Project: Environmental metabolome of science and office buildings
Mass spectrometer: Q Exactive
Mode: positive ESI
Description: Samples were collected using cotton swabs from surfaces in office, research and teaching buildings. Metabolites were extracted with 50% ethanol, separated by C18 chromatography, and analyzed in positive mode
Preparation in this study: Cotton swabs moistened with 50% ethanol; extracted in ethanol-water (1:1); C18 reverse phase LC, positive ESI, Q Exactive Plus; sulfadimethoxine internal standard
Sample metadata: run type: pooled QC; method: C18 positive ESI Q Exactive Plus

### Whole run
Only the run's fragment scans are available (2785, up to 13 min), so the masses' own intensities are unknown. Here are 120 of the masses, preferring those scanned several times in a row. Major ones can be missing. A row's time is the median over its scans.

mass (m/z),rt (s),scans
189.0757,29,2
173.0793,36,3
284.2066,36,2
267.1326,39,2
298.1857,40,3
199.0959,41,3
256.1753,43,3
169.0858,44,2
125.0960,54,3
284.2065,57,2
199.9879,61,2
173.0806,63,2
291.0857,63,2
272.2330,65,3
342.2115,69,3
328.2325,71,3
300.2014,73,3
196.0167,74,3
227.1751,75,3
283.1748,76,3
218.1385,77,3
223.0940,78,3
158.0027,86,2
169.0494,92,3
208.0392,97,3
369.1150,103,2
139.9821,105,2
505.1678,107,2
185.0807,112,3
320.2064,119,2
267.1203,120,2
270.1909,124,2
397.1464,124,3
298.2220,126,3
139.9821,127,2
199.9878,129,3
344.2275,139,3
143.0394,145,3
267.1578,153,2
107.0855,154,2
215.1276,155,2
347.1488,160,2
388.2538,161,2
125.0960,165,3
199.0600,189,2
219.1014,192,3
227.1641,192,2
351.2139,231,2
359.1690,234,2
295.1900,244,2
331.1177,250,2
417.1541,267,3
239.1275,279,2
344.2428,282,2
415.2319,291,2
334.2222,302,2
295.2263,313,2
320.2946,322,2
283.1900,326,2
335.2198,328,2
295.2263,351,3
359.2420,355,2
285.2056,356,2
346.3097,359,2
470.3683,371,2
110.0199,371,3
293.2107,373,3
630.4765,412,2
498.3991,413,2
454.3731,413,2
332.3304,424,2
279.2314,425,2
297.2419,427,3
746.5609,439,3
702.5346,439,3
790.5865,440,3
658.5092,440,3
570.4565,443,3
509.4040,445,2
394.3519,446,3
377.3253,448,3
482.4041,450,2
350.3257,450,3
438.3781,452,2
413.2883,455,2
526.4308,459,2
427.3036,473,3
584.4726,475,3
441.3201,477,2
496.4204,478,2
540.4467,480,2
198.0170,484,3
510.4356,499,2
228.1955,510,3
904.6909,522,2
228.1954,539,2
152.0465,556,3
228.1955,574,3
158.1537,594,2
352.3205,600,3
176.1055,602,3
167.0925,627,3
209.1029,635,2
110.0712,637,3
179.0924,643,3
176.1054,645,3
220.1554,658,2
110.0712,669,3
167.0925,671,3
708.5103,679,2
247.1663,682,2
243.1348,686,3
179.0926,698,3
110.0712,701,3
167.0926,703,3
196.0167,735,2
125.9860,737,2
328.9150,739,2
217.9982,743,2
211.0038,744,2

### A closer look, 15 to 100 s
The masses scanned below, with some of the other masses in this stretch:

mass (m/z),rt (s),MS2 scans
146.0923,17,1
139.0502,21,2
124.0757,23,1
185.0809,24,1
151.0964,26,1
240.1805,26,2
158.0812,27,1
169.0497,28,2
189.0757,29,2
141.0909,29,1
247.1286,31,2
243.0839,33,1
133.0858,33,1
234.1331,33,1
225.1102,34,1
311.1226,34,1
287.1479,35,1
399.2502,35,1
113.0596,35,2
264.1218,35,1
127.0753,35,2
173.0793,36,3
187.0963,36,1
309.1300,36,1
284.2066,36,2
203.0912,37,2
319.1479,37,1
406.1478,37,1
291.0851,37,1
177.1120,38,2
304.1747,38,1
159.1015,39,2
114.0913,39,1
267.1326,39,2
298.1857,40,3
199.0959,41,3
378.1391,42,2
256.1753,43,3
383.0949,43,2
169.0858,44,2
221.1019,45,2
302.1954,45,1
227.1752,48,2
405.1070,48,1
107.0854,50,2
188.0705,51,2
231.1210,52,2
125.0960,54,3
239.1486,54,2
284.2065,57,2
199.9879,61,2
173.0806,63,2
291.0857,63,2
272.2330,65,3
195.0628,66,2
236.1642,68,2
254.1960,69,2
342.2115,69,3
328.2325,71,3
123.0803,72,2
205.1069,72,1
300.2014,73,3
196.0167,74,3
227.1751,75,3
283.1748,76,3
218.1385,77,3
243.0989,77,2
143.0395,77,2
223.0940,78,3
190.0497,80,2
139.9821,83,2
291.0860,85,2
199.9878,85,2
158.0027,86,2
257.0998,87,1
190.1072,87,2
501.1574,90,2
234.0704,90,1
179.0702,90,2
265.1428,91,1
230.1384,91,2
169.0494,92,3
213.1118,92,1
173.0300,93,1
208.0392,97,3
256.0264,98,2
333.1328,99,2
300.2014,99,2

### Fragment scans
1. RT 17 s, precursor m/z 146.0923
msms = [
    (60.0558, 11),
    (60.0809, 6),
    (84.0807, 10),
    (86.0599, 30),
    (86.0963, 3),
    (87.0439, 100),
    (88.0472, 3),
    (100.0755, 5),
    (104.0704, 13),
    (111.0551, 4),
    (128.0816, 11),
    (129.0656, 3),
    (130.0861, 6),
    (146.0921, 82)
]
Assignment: Ion C5H12N3O2+, likely [M+H]+ of C5H11N3O2; structure open. (p = 0.98). Likely class: Carboxylic acids and derivatives.
Ranked candidates for C5H11N3O2 [M+H]+: 4-guanidinobutanoic acid, NC(N)=NCCCC(=O)O (0.46) | 4-(hydrazinylmethylideneamino)butanoic acid, NN=CNCCCC(=O)O (0.17) | not listed (0.37)

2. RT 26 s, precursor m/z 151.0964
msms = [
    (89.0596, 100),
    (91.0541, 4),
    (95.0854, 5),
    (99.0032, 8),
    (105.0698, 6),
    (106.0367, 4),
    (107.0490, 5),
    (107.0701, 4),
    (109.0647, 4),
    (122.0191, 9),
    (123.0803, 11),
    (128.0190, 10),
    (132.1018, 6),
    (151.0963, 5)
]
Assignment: Ion C6H15O4+, likely [M+H]+ of C6H14O4; structure open. (p = 0.95).
Ranked candidates for C6H14O4 [M+H]+: Triethylene glycol, OCCOCCOCCO (0.31) | not listed (0.69)

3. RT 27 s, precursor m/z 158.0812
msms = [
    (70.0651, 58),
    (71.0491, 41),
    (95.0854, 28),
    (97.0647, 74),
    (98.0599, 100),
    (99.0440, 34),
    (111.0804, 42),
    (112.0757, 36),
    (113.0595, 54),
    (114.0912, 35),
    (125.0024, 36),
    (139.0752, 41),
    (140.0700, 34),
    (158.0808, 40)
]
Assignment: Assigned ions: 98.0599 C5H8NO+, 97.0647 C6H9O+, 70.0651 C4H8N+. Ion C7H12NO3+, likely [M+H]+ of C7H11NO3; structure open. (p = 0.75)

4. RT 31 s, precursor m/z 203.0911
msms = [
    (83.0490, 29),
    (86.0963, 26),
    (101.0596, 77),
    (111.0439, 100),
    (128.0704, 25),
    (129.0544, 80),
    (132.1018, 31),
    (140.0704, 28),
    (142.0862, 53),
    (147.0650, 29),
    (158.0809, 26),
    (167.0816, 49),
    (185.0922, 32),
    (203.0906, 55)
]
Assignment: By mass alone: 147.0650 C6H11O4+, 142.0862 C7H12NO2+, 129.0544 C6H9O3+, 111.0439 C6H7O2+, 101.0596 C5H9O2+.

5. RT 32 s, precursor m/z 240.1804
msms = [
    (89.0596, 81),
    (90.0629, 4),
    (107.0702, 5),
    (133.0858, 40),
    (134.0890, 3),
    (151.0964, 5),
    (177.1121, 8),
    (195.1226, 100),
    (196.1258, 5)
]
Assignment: [M+NH4]+ of C10H22O5, probably 3,6,9,12-Tetraoxatetradecan-1-ol, CCOCCOCCOCCOCCO. (p = 0.73). Likely class: Organooxygen compounds.
Ranked candidates for C10H22O5 [M+NH4]+: 3,6,9,12-Tetraoxatetradecan-1-ol, CCOCCOCCOCCOCCO (0.73) | not listed (0.27)

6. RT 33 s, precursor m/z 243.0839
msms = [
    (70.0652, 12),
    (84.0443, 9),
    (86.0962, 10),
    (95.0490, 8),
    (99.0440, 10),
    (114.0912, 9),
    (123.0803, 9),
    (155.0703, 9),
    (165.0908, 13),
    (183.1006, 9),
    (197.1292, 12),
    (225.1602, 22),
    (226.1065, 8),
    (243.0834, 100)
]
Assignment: By mass alone: 99.0440 C5H7O2+, 84.0443 C4H6NO+, 70.0652 C4H8N+. Often a marker: 84.0443 (glutamate or glutamine fragment), 70.0652 (proline immonium); isomers are possible.

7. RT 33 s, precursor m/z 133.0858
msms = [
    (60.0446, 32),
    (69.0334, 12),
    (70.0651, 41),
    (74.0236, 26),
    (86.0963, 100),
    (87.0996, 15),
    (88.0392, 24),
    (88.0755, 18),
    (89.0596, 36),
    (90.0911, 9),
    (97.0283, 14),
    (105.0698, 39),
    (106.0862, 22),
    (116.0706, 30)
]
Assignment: By mass alone: 89.0596 C4H9O2+, 88.0392 C3H6NO2+, 74.0236 C2H4NO2+, 70.0651 C4H8N+, 60.0446 C2H6NO+. Often a marker: 89.0596 (polyethylene glycol unit), 70.0651 (proline immonium); isomers are possible.

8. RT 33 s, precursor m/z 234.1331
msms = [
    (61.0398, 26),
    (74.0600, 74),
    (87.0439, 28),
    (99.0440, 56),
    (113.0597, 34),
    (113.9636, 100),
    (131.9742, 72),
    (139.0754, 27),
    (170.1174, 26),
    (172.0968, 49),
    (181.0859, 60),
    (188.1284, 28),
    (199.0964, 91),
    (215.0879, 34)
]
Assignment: Fragments: 199.0964 C10H15O4+, 181.0859 C10H13O3+, 172.0968 C8H14NO3+, 113.0597 C6H9O2+, 99.0440 C5H7O2+, 87.0439 C4H7O2+. Ion formula probably C10H20NO5+. (p = 0.81)

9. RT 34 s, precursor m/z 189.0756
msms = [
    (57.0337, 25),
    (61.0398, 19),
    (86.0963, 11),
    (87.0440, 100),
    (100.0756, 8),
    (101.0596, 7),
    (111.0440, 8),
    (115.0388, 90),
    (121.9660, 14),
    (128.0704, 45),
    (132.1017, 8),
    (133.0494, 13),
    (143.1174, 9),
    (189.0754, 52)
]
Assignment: Mass differences fit C5H8O4 to 57.0337. By mass alone: 133.0494 C5H9O4+, 128.0704 C6H10NO2+, 115.0388 C5H7O3+, 87.0440 C4H7O2+, 57.0337 C3H5O+.

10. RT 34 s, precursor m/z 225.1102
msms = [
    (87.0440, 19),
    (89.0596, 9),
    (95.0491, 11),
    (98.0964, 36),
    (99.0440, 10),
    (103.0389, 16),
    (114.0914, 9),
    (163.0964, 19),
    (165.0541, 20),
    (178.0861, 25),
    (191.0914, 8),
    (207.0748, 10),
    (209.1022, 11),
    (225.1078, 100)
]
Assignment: By mass alone: 163.0964 C7H15O4+, 103.0389 C4H7O3+, 99.0440 C5H7O2+, 95.0491 C6H7O+, 87.0440 C4H7O2+.

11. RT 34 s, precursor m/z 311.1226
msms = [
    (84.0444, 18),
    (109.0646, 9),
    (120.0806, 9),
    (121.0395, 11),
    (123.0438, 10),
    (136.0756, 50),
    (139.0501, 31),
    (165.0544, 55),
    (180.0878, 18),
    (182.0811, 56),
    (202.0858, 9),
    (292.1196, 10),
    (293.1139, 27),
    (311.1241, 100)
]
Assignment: [M+H]+ of C14H18N2O6, probably Glutamyltyrosine, NC(CCC(=O)NC(Cc1ccc(O)cc1)C(=O)O)C(=O)O. (p = 0.83). Likely class: Carboxylic acids and derivatives.
Ranked candidates for C14H18N2O6 [M+H]+: Glutamyltyrosine, NC(CCC(=O)NC(Cc1ccc(O)cc1)C(=O)O)C(=O)O (0.83) | not listed (0.17)

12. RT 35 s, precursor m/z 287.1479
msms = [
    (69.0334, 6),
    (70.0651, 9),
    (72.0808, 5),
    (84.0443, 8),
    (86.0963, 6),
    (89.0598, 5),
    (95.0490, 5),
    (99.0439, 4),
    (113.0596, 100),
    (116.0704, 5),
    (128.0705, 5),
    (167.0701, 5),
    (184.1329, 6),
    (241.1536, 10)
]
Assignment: Ion C14H23O6+, likely [M+H]+ of C14H22O6; structure open. This scan alone may not settle the call. (p = 0.73).
Ranked candidates for C14H22O6 [M+H]+: C=C(C)C(=O)OCCOCCOCCOC(=O)C(=C)C (0.32) | not listed (0.68)

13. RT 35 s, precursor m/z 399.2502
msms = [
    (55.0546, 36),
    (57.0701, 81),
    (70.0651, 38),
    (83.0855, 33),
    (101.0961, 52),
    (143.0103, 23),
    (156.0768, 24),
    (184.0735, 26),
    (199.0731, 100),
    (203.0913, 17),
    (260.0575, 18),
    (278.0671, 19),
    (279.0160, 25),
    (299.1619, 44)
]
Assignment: By mass alone: 101.0961 C6H13O+, 83.0855 C6H11+, 70.0651 C4H8N+, 57.0701 C4H9+, 55.0546 C4H7+. Often a marker: 70.0651 (proline immonium); isomers are possible.

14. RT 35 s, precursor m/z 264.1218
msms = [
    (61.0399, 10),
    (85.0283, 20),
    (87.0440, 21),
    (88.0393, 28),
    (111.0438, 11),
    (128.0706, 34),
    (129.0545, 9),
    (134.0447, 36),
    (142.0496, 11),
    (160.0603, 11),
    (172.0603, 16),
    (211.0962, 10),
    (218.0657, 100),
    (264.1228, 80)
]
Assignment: By mass alone: 172.0603 C7H10NO4+, 128.0706 C6H10NO2+, 88.0393 C3H6NO2+, 87.0440 C4H7O2+, 85.0283 C4H5O2+.

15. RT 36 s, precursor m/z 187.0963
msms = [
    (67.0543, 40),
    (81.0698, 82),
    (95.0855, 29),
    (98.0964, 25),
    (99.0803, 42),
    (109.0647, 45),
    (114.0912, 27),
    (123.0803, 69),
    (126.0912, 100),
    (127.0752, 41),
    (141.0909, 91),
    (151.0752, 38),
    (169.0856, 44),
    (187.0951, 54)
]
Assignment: Ion C9H15O4+, likely [M+H]+ of C9H14O4; structure open. (p = 0.82)

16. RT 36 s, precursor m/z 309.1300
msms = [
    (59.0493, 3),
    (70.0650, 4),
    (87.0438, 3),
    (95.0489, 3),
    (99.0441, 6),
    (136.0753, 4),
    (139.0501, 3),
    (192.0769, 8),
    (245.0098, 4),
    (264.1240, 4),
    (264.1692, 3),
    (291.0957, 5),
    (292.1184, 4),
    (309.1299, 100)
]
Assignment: By mass alone: 136.0753 C8H10NO+, 99.0441 C5H7O2+, 95.0489 C6H7O+, 87.0438 C4H7O2+, 70.0650 C4H8N+. Often a marker: 136.0753 (tyrosine immonium), 70.0650 (proline immonium); isomers are possible.

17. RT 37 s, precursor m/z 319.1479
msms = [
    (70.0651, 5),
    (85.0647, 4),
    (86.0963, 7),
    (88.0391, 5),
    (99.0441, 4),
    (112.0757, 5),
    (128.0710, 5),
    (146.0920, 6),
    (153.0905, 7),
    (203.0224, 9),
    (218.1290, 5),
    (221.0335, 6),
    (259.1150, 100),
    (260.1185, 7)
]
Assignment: By mass alone: 146.0920 C5H12N3O2+, 86.0963 C5H12N+.

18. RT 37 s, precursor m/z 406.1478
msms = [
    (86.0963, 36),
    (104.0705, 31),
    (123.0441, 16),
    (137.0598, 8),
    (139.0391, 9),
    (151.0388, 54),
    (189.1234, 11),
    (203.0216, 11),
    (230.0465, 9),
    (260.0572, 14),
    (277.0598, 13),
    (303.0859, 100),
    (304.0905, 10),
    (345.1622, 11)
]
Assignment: Ion C20H24NO8+, likely [M+H]+ of C20H23NO8; structure open. (p = 0.90). Likely class: Flavonoids.
Ranked candidates for C20H23NO8 [M+H]+: O=C(O)CCCNCc1c(O)cc(O)c2c1OC(c1ccc(O)c(O)c1)C(O)C2 (in silico) (0.20) | not listed (0.80)

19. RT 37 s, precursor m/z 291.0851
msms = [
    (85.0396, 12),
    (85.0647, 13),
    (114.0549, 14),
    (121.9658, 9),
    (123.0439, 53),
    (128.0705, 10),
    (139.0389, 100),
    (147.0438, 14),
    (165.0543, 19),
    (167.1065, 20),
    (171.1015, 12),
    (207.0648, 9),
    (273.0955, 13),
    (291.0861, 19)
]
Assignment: [M+H]+ of C15H14O6; probably epicatechin, Oc1cc(O)c2c(c1)OC(c1ccc(O)c(O)c1)C(O)C2 or a near isomer. (p = 0.85).
Ranked candidates for C15H14O6 [M+H]+: epicatechin, Oc1cc(O)c2c(c1)OC(c1ccc(O)c(O)c1)C(O)C2 (0.46) | Oc1cc(O)c(CC2OC2c2ccc(O)c(O)c2)c(O)c1 (0.07) | not listed (0.47)

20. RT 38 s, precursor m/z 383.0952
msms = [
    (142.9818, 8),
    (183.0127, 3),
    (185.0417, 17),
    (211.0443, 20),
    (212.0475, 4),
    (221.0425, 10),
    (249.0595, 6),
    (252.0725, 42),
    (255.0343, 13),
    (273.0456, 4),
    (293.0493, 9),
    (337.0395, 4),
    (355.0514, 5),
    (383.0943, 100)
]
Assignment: Ion formula probably C15H20NaO10+. This scan alone may not settle the call. (p = 0.83)

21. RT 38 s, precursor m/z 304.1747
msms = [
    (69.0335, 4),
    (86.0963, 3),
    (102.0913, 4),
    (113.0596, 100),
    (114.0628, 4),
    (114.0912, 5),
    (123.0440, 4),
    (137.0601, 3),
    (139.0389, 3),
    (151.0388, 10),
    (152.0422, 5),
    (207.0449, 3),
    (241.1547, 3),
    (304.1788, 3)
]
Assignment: [M+NH4]+ of C14H22O6; best candidate, uncertain: C=C(C)C(=O)OCCOCCOCCOC(=O)C(=C)C. (p = 0.65).
Ranked candidates for C14H22O6 [M+NH4]+: C=C(C)C(=O)OCCOCCOCCOC(=O)C(=C)C (0.65) | C=C(C)C(=O)OCCOC(C)OCCOC(=O)C(=C)C (0.03) | C=C(C)C(=O)OC(C)OCCOC(C)OC(=O)C(=C)C (0.03) | not listed (0.29)

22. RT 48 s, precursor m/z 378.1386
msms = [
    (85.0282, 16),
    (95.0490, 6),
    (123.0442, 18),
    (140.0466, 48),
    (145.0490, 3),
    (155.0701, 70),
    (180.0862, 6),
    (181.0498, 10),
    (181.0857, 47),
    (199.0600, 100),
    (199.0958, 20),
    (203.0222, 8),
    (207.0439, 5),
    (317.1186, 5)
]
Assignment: Glucosyringic acid, COc1cc(C(=O)O)cc(OC)c1OC1OC(CO)C(O)C(O)C1O or a close isomer (C15H20O10, [M+NH4]+). (p = 0.92). Likely class: Tannins.
Ranked candidates for C15H20O10 [M+NH4]+: Glucosyringic acid, COc1cc(C(=O)O)cc(OC)c1OC1OC(CO)C(O)C(O)C1O (0.34) | Benzoic acid + 1O, 2MeO, O-Hex, COc1cc(C(=O)OC2OC(CO)C(O)C(O)C2O)cc(OC)c1O (0.18) | not listed (0.48)

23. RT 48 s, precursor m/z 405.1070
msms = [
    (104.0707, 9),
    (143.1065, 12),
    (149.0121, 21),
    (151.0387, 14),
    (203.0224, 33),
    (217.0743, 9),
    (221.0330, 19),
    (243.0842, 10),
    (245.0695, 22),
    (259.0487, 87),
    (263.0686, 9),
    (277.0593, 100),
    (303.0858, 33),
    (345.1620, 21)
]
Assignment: Tentative formulas, best first: C14H21N4O8S+ 0.39. Mass differences fit C6H10O4 to 259.0487. By mass alone: 143.1065 C8H15O2+, 104.0707 C4H10NO2+.

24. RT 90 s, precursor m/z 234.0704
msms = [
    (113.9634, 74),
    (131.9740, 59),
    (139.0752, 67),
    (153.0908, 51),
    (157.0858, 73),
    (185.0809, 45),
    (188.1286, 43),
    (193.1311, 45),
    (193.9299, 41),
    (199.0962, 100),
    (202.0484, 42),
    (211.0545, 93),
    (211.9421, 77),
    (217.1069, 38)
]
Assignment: Unassigned.

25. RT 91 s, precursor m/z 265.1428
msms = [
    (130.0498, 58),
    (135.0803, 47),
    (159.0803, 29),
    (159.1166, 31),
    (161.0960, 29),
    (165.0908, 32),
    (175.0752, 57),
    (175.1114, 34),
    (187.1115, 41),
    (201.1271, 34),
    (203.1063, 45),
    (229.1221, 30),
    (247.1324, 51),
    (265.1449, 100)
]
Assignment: Mass differences fit H2O to 247.1324, 2 H2O to 229.1221, CH2O2 + H2O to 201.1271. By mass alone: 159.1166 C12H15+, 135.0803 C9H11O+.

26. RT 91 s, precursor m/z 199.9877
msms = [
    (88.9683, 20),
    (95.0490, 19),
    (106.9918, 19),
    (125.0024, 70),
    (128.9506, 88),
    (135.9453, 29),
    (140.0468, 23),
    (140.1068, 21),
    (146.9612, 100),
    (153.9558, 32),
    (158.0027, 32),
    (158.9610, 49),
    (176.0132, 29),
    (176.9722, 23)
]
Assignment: Likely iron adduct ion: FeC5H8N2O3+. (p = 0.95)

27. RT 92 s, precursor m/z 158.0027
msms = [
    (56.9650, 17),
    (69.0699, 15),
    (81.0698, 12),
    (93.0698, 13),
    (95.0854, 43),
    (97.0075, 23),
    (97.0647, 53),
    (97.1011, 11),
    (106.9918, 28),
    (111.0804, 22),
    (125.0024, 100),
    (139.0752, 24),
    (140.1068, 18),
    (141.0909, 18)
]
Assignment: Unknown.

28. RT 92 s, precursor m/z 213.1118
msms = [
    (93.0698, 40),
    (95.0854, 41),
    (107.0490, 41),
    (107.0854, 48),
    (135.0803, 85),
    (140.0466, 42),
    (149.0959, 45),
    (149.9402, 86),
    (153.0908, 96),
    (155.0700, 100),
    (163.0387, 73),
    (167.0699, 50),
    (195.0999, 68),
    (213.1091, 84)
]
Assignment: Mass differences fit C2H6O to 167.0699, C2H4O2 to 153.0908, CH2O2 + H2O to 149.0959. By mass alone: 155.0700 C8H11O3+, 149.0959 C10H13O+, 135.0803 C9H11O+, 107.0854 C8H11+, 95.0854 C7H11+.

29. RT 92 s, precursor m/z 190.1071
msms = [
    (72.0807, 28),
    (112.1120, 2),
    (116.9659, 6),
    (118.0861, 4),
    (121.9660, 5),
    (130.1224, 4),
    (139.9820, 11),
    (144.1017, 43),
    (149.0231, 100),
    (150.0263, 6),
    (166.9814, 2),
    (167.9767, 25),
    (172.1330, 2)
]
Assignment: Fragment formulas: 144.1017 C7H14NO2+, 72.0807 C4H10N+. Composition C8H16NO4+; not identified further. Much of the strong signal is not assigned to this ion.

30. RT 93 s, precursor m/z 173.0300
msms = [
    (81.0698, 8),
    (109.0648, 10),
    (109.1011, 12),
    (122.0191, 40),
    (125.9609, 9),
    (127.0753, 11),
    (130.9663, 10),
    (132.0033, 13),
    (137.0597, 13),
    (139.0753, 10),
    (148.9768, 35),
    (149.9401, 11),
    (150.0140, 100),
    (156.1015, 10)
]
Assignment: Not annotated.

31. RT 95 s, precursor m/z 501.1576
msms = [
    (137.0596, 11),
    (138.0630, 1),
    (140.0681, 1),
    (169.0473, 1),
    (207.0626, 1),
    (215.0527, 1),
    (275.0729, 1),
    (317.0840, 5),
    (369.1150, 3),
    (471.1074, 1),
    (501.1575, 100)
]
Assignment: [M+Na]+ of C20H30O13; a weak lead is Kelampayoside A, COc1cc(OC2OC(COC3OCC(O)(CO)C3O)C(O)C(O)C2O)cc(OC)c1OC or something close to it. (p = 0.61).
Ranked candidates for C20H30O13 [M+Na]+: Kelampayoside A, COc1cc(OC2OC(COC3OCC(O)(CO)C3O)C(O)C(O)C2O)cc(OC)c1OC (0.10) | COc1cc(OC2OC(COC3OCC(O)C(O)C3O)C(O)C(O)C2O)cc(OC)c1OC (0.05) | not listed (0.85)

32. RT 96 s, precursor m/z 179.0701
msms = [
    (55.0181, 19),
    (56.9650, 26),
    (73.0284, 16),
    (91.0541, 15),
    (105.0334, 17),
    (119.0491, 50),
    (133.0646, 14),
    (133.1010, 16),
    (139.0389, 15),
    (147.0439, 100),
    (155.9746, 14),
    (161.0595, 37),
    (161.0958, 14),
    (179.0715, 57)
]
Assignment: C10H10O3, [M+H]+: Coniferyl aldehyde or an isomer (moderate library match). COc1cc(C=CC=O)ccc1O. (Phenols)

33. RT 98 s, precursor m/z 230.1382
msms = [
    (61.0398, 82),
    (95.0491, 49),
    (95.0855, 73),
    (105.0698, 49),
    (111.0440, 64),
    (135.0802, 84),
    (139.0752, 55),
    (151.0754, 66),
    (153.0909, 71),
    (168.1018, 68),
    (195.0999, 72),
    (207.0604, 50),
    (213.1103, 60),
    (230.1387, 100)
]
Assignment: Assigned product ions: 168.1018 C9H14NO2+, 153.0909 C9H13O2+, 151.0754 C9H11O2+, 135.0802 C9H11O+, 111.0440 C6H7O2+, 95.0855 C7H11+. Composition C11H20NO4+; not identified further. (p = 1.00)

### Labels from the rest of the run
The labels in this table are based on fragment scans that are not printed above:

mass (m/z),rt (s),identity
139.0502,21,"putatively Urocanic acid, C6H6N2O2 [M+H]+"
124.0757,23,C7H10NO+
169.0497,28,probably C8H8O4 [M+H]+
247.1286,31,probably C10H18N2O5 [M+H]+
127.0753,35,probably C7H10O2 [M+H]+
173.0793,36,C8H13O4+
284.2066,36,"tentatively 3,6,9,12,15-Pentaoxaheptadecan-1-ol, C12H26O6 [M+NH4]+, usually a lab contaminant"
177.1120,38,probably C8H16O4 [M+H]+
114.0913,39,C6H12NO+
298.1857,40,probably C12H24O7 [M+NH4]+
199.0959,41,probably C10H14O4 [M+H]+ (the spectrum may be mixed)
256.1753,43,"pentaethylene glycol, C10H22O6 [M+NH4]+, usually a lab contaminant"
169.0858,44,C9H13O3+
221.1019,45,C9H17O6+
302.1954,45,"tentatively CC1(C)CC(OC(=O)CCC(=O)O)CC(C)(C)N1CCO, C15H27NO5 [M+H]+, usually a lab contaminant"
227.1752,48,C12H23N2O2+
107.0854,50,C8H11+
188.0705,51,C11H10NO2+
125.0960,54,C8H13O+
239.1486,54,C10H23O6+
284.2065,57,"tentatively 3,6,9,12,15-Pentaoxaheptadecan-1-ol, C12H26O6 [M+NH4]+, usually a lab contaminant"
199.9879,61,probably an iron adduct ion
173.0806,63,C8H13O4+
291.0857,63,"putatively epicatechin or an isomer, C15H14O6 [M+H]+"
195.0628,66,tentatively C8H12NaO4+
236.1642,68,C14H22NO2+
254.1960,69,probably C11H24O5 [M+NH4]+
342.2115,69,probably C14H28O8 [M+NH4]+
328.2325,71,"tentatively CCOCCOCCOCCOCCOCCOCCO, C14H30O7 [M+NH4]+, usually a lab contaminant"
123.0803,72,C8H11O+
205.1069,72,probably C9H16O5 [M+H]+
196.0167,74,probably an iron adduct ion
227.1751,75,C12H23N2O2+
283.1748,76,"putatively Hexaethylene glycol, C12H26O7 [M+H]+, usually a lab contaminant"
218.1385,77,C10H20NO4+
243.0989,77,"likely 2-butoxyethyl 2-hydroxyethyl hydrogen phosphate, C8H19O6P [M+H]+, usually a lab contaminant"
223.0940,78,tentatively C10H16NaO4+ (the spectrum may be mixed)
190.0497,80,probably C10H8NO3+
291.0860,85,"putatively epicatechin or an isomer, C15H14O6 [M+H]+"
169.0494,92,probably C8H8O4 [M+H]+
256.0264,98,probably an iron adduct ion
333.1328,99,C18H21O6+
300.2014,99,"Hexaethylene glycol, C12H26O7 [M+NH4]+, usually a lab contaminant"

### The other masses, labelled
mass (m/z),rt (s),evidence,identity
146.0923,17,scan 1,probably C5H11N3O2 [M+H]+
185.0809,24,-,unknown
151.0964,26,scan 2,probably C6H14O4 [M+H]+
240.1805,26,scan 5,"likely 3,6,9,12-Tetraoxatetradecan-1-ol, C10H22O5 [M+NH4]+, usually a lab contaminant"
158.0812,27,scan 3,probably C7H11NO3 [M+H]+
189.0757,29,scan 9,unknown
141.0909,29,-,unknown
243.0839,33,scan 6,unknown
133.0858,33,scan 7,unknown
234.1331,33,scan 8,tentatively C10H20NO5+
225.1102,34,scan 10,unknown
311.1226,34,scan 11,"likely Glutamyltyrosine, C14H18N2O6 [M+H]+"
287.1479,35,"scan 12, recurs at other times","probably C14H22O6 [M+H]+ (perhaps background, or a peak's tail)"
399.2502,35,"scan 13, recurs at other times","unknown (perhaps background, or a peak's tail)"
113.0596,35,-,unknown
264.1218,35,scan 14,unknown
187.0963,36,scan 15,probably C9H14O4 [M+H]+
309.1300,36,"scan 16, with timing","probably [M+Na]+ of the molecule that gives 304.1747 (tentatively C=C(C)C(=O)OCCOCCOCCOC(=O)C(=C)C), usually a lab contaminant"
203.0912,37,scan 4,unknown
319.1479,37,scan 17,unknown
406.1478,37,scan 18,probably C20H23NO8 [M+H]+
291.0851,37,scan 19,"likely epicatechin or an isomer, C15H14O6 [M+H]+"
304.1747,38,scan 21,"tentatively C=C(C)C(=O)OCCOCCOCCOC(=O)C(=C)C, C14H22O6 [M+NH4]+, usually a lab contaminant"
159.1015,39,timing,probably [M+H-H2O]+ of the molecule that gives 177.1120 (C8H16O4)
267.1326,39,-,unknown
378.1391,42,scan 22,"Glucosyringic acid or an isomer, C15H20O10 [M+NH4]+"
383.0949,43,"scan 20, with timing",probably [M+Na]+ of the molecule that gives 378.1391 (Glucosyringic acid or an isomer)
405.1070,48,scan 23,unknown
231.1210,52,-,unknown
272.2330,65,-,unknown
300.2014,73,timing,"probably [M+NH4]+ of the molecule that gives 283.1748 (putatively Hexaethylene glycol), usually a lab contaminant"
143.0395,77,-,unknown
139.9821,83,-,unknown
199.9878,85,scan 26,probably an iron adduct ion
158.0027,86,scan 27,unknown
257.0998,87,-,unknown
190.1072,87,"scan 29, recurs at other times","probably C8H16NO4+ (the spectrum may be mixed) (perhaps background, or a peak's tail)"
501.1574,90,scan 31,"tentatively Kelampayoside A or an isomer, C20H30O13 [M+Na]+"
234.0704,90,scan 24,unknown
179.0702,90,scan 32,"tentatively Coniferyl aldehyde or an isomer, C10H10O3 [M+H]+"
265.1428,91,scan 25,unknown
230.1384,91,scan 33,C11H20NO4+
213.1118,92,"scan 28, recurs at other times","unknown (perhaps background, or a peak's tail)"
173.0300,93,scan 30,unknown
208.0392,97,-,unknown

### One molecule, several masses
- At 38 s, 2 masses probably come from one molecule, C8H16O4: 177.1120 [M+H]+ and 159.1015 [M+H-H2O]+.
- At 38 s, 2 masses probably come from one molecule, tentatively C=C(C)C(=O)OCCOCCOCCOC(=O)C(=C)C (C14H22O6), usually a lab contaminant: 304.1747 [M+NH4]+ and 309.1300 [M+Na]+.
- At 42 s, 2 masses probably come from one molecule, Glucosyringic acid or an isomer (C15H20O10): 378.1391 [M+NH4]+ and 383.0949 [M+Na]+.
- At 76 s, 2 masses probably come from one molecule, putatively Hexaethylene glycol (C12H26O7), usually a lab contaminant: 283.1748 [M+H]+ and 300.2014 [M+NH4]+.